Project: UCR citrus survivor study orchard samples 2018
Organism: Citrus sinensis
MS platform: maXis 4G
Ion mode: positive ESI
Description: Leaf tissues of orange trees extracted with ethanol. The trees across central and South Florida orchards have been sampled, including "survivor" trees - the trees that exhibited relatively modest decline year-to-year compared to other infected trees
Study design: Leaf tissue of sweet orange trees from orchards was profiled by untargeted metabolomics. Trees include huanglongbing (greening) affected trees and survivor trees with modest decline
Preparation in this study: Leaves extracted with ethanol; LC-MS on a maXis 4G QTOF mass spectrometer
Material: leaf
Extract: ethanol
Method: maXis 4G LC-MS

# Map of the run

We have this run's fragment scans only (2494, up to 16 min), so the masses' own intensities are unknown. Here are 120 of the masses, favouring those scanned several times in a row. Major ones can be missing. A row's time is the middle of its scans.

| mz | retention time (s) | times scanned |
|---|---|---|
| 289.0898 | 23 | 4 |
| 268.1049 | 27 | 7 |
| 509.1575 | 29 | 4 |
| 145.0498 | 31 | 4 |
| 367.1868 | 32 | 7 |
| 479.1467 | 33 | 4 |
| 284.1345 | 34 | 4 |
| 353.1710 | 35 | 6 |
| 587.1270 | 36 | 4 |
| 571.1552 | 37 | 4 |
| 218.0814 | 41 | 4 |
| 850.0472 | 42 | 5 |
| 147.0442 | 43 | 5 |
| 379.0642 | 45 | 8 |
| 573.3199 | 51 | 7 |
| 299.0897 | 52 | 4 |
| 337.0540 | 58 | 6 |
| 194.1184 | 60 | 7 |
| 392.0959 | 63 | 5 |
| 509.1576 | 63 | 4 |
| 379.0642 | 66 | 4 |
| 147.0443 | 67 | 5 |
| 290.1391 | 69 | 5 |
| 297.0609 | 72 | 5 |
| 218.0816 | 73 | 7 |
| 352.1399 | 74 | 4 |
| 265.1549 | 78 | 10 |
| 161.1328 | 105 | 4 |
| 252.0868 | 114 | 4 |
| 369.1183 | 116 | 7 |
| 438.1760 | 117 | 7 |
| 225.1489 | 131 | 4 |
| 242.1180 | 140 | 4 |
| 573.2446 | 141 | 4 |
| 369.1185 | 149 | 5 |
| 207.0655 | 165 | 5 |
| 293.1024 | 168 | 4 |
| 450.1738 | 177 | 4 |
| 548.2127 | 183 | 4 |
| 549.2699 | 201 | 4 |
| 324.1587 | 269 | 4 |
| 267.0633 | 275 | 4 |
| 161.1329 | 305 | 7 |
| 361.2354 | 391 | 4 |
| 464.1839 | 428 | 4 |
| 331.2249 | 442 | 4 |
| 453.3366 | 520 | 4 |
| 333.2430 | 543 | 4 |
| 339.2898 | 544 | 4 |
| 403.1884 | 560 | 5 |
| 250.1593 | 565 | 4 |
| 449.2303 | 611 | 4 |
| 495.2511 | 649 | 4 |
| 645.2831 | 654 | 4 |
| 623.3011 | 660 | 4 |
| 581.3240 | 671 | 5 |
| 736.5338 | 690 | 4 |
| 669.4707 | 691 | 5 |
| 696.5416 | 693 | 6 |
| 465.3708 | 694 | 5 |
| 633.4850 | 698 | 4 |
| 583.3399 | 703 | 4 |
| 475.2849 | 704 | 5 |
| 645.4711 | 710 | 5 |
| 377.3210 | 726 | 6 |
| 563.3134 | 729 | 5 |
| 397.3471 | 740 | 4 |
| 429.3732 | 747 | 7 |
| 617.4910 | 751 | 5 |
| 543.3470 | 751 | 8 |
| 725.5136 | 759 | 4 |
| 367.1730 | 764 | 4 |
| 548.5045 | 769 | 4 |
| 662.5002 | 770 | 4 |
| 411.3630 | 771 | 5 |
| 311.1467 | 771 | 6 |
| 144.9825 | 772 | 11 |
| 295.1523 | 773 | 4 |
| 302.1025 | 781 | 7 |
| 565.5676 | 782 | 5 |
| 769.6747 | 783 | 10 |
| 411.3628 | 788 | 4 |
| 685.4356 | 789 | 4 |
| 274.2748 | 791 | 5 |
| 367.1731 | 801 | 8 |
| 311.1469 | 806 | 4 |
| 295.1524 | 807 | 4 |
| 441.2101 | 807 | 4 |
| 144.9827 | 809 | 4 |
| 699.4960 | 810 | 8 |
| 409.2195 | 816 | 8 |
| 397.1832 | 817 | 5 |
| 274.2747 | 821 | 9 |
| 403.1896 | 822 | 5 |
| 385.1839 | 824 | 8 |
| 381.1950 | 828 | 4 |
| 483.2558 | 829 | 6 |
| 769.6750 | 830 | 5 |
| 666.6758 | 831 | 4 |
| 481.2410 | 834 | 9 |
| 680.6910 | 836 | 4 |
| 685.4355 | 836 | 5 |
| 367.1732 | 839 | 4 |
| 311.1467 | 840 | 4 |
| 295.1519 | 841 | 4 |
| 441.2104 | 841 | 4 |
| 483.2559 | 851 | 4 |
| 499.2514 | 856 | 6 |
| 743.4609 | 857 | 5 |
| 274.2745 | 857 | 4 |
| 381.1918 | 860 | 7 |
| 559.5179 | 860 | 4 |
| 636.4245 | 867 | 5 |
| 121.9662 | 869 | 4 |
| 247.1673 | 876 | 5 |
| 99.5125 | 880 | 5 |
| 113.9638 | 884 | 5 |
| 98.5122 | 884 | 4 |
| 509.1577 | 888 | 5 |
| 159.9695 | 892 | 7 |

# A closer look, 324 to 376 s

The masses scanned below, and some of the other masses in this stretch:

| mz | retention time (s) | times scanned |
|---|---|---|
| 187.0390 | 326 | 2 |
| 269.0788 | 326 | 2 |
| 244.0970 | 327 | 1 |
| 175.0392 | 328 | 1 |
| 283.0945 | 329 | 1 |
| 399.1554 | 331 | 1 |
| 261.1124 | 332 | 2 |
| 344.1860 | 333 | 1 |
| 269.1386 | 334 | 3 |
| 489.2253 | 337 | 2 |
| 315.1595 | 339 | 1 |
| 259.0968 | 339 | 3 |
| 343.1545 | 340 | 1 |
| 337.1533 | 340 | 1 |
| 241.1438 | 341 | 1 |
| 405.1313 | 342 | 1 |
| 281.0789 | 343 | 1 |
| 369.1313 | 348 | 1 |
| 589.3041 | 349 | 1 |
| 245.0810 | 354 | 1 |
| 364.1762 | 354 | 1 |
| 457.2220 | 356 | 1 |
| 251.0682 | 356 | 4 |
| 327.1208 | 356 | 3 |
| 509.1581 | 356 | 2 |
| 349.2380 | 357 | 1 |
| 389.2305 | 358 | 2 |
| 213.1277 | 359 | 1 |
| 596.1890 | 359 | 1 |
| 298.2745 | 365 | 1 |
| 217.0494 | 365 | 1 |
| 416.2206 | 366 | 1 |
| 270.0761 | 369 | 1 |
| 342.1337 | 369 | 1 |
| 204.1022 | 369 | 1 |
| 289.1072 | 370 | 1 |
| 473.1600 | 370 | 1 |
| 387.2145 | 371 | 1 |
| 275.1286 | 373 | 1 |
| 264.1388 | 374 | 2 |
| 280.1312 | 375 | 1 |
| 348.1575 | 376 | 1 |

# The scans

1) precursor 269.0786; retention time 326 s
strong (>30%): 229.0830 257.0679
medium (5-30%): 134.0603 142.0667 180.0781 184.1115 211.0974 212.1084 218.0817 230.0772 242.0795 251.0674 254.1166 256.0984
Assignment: Ion formula probably C14H14NaO4+. Some main peaks are unassigned, so the spectrum may be mixed.

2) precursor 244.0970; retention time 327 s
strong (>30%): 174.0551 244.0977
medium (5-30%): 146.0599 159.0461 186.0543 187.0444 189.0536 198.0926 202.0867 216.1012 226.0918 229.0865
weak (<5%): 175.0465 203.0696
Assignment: The ion is C14H14NO3+. Confidence 0.98.
Annotated peaks:
146.0599 C9H8NO+ (loss of C5H6O2)
174.0551 C10H8NO2+ (loss of C4H6O)
186.0543 C11H8NO2+ (loss of C3H6O)
202.0867 C12H12NO2+ (loss of C2H2O)
203.0696 C12H11O3+ (loss of C2H3N)
216.1012 C13H14NO2+ (loss of CO)
244.0977 precursor

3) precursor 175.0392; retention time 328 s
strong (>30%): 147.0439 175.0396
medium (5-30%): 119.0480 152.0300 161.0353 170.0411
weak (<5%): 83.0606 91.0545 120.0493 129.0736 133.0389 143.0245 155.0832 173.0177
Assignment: Ion formula probably C10H7O3+. This scan alone may not settle the call.

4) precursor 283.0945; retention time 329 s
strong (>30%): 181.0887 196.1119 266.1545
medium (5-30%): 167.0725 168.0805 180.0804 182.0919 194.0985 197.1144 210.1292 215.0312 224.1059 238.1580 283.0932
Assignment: The ion is C15H16NaO4+. This scan alone may not settle the call. Some main peaks are unassigned, so the spectrum may be mixed.

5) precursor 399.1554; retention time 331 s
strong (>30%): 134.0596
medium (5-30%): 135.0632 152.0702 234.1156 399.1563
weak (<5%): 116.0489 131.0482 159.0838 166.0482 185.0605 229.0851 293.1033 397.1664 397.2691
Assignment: Ion formula probably C21H23N2O6+. Confidence 0.70.
Annotated peaks:
134.0596 C8H8NO+
152.0702 C8H10NO2+
234.1156 C16H14N2+•
399.1563 precursor

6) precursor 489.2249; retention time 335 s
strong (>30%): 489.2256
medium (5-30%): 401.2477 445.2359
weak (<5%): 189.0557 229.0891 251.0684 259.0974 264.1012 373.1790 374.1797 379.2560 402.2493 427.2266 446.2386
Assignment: C28H34NaO6+; most likely C28H34O6 as [M+Na]+. No structure assigned. Confidence 0.86.
Annotated peaks:
189.0557 C11H9O3+
251.0684 C14H12NaO3+
259.0974 C15H15O4+
445.2359 C27H34NaO4+ (loss of CO2)
489.2256 precursor

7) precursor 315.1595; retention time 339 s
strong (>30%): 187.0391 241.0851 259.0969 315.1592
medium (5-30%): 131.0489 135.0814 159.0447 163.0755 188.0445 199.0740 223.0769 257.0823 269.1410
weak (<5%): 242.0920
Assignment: C19H23O4+; most likely C19H22O4 as [M+H]+. No structure assigned. Confidence 0.98. Class: Coumarins and derivatives.
Annotated peaks:
131.0489 C9H7O+
135.0814 C9H11O+
159.0447 C10H7O2+
163.0755 C10H11O2+
187.0391 C11H7O3+
259.0969 C15H15O4+ (loss of C4H8)
315.1592 precursor

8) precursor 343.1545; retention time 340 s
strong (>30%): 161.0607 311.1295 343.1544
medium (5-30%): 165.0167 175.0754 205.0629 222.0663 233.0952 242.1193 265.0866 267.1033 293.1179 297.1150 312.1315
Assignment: The ion is C20H23O5+. This scan alone may not settle the call.

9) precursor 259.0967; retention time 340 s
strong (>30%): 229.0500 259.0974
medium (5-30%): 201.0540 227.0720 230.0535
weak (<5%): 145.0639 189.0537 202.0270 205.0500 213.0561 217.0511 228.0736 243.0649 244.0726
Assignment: The ion is C15H15O4+. This scan alone may not settle the call. Confidence 0.98.
Annotated peaks:
201.0540 C12H9O3+ (loss of C3H6O)
205.0500 C11H9O4+ (loss of C4H6)
229.0500 C13H9O4+ (loss of C2H6)
243.0649 C14H11O4+ (loss of CH4)
244.0726 C14H12O4+•
259.0974 precursor

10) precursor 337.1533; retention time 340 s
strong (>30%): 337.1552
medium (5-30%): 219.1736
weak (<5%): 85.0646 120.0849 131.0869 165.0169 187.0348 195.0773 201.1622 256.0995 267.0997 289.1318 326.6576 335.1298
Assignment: By mass alone: 85.0646 C5H9O+.

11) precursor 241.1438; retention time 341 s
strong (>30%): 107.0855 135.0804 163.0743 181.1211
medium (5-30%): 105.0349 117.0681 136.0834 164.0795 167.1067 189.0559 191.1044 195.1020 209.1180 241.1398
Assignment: Ion formula probably C13H21O4+. This scan alone may not settle the call. Confidence 0.78.
Annotated peaks:
107.0855 C8H11+
135.0804 C9H11O+
167.1067 C10H15O2+ (loss of C3H6O2)
195.1020 C11H15O3+ (loss of C2H6O)
209.1180 C12H17O3+ (loss of CH4O)

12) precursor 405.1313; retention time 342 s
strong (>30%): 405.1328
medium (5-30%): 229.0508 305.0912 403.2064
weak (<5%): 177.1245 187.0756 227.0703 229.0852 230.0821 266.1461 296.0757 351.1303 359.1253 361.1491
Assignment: The ion is C22H22NaO6+. Another ion of the same compound would help confirm this.

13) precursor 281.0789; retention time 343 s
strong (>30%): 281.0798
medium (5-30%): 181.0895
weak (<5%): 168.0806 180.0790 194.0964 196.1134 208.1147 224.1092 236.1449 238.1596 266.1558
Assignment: Ion formula probably C15H14NaO4+. This scan alone may not settle the call.

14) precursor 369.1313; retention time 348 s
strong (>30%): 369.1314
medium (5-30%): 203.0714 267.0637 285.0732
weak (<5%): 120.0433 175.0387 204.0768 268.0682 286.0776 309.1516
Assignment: C19H22NaO6+; most likely C19H22O6 as [M+Na]+. No structure assigned. Confidence 0.99. Class: Coumarins and derivatives.
Ranked candidates for C19H22O6 [M+Na]+:
CCC(C)C(=O)OC1c2c(ccc3ccc(=O)oc23)OC(C)(C)C1O: 0.08
CC(C)CC(=O)OC1c2c(ccc3ccc(=O)oc23)OC(C)(C)C1O: 0.04
CCC(C)C(=O)OC1C(O)c2c(ccc3ccc(=O)oc23)OC1(C)C: 0.04
other: 0.84
Annotated peaks:
175.0387 C10H7O3+
203.0714 C12H11O3+
267.0637 C14H12NaO4+
285.0732 C14H14NaO5+ (loss of C5H8O)
369.1314 precursor

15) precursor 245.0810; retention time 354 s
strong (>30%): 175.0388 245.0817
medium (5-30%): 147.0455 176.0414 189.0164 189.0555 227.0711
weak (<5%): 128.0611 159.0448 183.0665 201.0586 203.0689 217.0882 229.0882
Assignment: The ion is C14H13O4+. This scan alone may not settle the call. Confidence 0.94.
Ranked candidates for C14H12O4 [M+H]+:
7-methoxy-8-[(E)-3-oxobut-1-enyl]chromen-2-one, COc1ccc2ccc(=O)oc2c1C=CC(C)=O: 0.11
8-acetyl-7-hydroxy-6-prop-2-enylchromen-2-one, C=CCc1cc2ccc(=O)oc2c(C(C)=O)c1O: 0.03
3'-Hydroxyxanthyletin, CC1(C)Oc2cc3oc(=O)ccc3cc2C=C1O: 0.03
other: 0.83
Annotated peaks:
159.0448 C10H7O2+ (loss of C4H6O2)
175.0388 C10H7O3+ (loss of C4H6O)
189.0555 C11H9O3+ (loss of C3H4O)
227.0711 C14H11O3+ (loss of H2O)
245.0817 precursor

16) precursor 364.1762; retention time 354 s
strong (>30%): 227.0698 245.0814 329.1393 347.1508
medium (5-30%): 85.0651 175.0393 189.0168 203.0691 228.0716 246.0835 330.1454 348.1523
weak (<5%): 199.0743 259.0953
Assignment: Tentatively CC(C)CC(=O)OC1C(O)c2c(ccc3ccc(=O)oc23)OC1(C)C or a related isomer (C19H22O6, [M+NH4]+). Confidence 0.51.
Ranked candidates for C19H22O6 [M+NH4]+:
CC(C)CC(=O)OC1C(O)c2c(ccc3ccc(=O)oc23)OC1(C)C: 0.34
CC(C)CC(=O)OC1c2c(ccc3ccc(=O)oc23)OC(C)(C)C1O: 0.08
CCC(C)C(=O)OC1C(O)c2c(ccc3ccc(=O)oc23)OC1(C)C: 0.06
CCC(C)C(=O)OC1c2c(ccc3ccc(=O)oc23)OC(C)(C)C1O: 0.03
other: 0.49
Annotated peaks:
85.0651 C5H9O+
175.0393 C10H7O3+
245.0814 C14H13O4+
329.1393 C19H21O5+ (loss of H2O + NH3)

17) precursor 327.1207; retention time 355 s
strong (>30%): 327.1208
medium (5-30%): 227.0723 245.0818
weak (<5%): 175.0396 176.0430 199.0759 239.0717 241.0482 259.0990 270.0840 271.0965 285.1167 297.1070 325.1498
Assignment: Likely metal adduct ion. Confidence 0.60.

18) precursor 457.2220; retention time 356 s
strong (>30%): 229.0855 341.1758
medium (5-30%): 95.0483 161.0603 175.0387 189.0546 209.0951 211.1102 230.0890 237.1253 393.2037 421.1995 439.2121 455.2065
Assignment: Ion formula probably C26H33O7+. Confidence 0.83.
Annotated peaks:
95.0483 C6H7O+
161.0603 C10H9O2+
175.0387 C10H7O3+
189.0546 C11H9O3+
229.0855 C14H13O3+
341.1758 C21H25O4+
439.2121 C26H31O6+ (loss of H2O)

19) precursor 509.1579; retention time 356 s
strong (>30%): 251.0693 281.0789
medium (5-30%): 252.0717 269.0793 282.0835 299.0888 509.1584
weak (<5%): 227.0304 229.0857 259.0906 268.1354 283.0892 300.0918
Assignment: C29H26NaO7+; most likely C29H26O7 as [M+Na]+. No structure assigned. This scan alone may not settle the call. Confidence 0.86.
Annotated peaks:
269.0793 C14H14NaO4+
281.0789 C15H14NaO4+
299.0888 C15H16NaO5+
509.1584 precursor

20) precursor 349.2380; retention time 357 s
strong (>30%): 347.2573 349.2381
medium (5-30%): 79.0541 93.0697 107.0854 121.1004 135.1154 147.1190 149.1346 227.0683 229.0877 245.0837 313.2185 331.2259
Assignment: The ion is C21H33O4+. This scan alone may not settle the call.

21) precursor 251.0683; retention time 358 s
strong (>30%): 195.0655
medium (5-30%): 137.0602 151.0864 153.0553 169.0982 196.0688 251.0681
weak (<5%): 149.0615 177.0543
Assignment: The ion is C14H12NaO3+. Another ion of the same compound would help confirm this. Some main peaks are unassigned, so the spectrum may be mixed.

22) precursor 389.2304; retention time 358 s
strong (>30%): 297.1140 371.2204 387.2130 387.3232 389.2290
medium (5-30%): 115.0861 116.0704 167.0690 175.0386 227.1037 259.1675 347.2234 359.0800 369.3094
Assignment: Ion formula probably C21H34NaO5+.

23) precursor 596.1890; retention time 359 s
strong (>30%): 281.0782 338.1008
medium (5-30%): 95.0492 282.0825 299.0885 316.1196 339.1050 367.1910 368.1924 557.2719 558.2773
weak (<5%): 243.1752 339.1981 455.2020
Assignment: By mass alone: 95.0492 C6H7O+. Tentative formulas, best first: C30H34N3O6S2+ 0.10.

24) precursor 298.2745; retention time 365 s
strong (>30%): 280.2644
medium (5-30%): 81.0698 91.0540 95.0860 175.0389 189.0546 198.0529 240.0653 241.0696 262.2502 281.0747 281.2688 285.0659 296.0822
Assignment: C18H36NO2+; most likely C18H35NO2 as [M+H]+. No structure assigned. Confidence 0.80.
Annotated peaks:
81.0698 C6H9+
91.0540 C7H7+
95.0860 C7H11+
280.2644 C18H34NO+ (loss of H2O)

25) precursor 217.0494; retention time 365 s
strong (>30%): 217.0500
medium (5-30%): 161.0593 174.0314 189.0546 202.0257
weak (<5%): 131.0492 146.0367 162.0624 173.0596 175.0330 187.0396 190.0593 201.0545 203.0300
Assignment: C12H9O4+; most likely C12H8O4 as [M+H]+. No structure assigned. Confidence 1.00.
Annotated peaks:
131.0492 C9H7O+ (loss of C3H2O3)
146.0367 C9H6O2+•
161.0593 C10H9O2+ (loss of C2O2)
173.0596 C11H9O2+ (loss of CO2)
174.0314 C10H6O3+•
187.0396 C11H7O3+ (loss of CH2O)
189.0546 C11H9O3+ (loss of CO)
202.0257 C11H6O4+•
217.0500 precursor

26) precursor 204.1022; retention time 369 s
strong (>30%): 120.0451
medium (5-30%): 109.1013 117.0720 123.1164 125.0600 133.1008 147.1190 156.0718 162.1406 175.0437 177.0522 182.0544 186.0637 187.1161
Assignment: The ion is C12H14NO2+. Confidence 0.98.
Annotated peaks:
120.0451 C7H6NO+ (loss of C5H8O)
125.0600 C7H9O2+ (loss of C5H5N)
133.1008 C10H13+ (loss of C2HNO2)

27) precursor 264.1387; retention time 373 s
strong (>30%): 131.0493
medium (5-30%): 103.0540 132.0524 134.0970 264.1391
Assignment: The ion is C18H18NO+. Confidence 0.97.
Annotated peaks:
103.0540 C8H7+
131.0493 C9H7O+
134.0970 C9H12N+
264.1391 precursor

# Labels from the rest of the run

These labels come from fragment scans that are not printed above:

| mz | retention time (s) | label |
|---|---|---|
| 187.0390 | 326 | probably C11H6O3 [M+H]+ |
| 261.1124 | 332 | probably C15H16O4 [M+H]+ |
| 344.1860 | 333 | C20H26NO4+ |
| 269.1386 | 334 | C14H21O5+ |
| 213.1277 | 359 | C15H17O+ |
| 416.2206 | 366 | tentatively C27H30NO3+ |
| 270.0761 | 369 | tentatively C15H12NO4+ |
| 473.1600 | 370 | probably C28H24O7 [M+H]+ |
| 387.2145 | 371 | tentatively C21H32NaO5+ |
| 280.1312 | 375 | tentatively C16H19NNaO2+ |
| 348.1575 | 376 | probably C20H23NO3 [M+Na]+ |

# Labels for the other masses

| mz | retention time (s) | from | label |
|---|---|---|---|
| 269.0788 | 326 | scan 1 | tentatively C14H14NaO4+ (the spectrum may be mixed) |
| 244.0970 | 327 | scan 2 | C14H14NO3+ |
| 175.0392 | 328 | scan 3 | tentatively C10H7O3+ |
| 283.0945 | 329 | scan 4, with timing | probably [M+Na]+ of the molecule that gives 261.1124 (C15H16O4) |
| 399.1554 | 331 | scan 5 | tentatively C21H23N2O6+ |
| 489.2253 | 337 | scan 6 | probably C28H34O6 [M+Na]+ |
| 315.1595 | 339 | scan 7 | probably C19H22O4 [M+H]+ |
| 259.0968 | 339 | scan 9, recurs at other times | probably C15H15O4+ (perhaps background, or a peak's tail) |
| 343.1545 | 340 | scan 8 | probably C20H23O5+ |
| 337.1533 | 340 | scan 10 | unknown |
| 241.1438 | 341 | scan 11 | tentatively C13H21O4+ |
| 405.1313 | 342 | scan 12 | probably C22H22NaO6+ |
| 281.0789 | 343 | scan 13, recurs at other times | tentatively C15H14NaO4+ (perhaps background, or a peak's tail) |
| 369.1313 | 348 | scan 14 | probably C19H22O6 [M+Na]+ |
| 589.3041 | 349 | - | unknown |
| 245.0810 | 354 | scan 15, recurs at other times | probably C14H13O4+ (perhaps background, or a peak's tail) |
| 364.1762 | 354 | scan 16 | tentatively CC(C)CC(=O)OC1C(O)c2c(ccc3ccc(=O)oc23)OC1(C)C or an isomer, C19H22O6 [M+NH4]+ |
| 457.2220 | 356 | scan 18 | tentatively C26H33O7+ |
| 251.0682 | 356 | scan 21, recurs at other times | probably C14H12NaO3+ (the spectrum may be mixed) (perhaps background, or a peak's tail) |
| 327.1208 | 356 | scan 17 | probably a metal adduct ion |
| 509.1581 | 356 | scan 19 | probably C29H26O7 [M+Na]+ |
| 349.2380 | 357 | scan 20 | probably C21H33O4+ |
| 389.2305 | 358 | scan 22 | tentatively C21H34NaO5+ |
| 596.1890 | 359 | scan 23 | unknown |
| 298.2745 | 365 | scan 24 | probably C18H35NO2 [M+H]+ |
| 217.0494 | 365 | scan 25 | probably C12H8O4 [M+H]+ |
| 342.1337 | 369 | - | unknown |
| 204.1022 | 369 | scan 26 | C12H14NO2+ |
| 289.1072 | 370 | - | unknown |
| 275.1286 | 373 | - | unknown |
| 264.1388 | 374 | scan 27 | C18H18NO+ |

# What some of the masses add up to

- At 332 s, 2 masses probably come from one molecule, C15H16O4: 261.1124 [M+H]+ and 283.0945 [M+Na]+.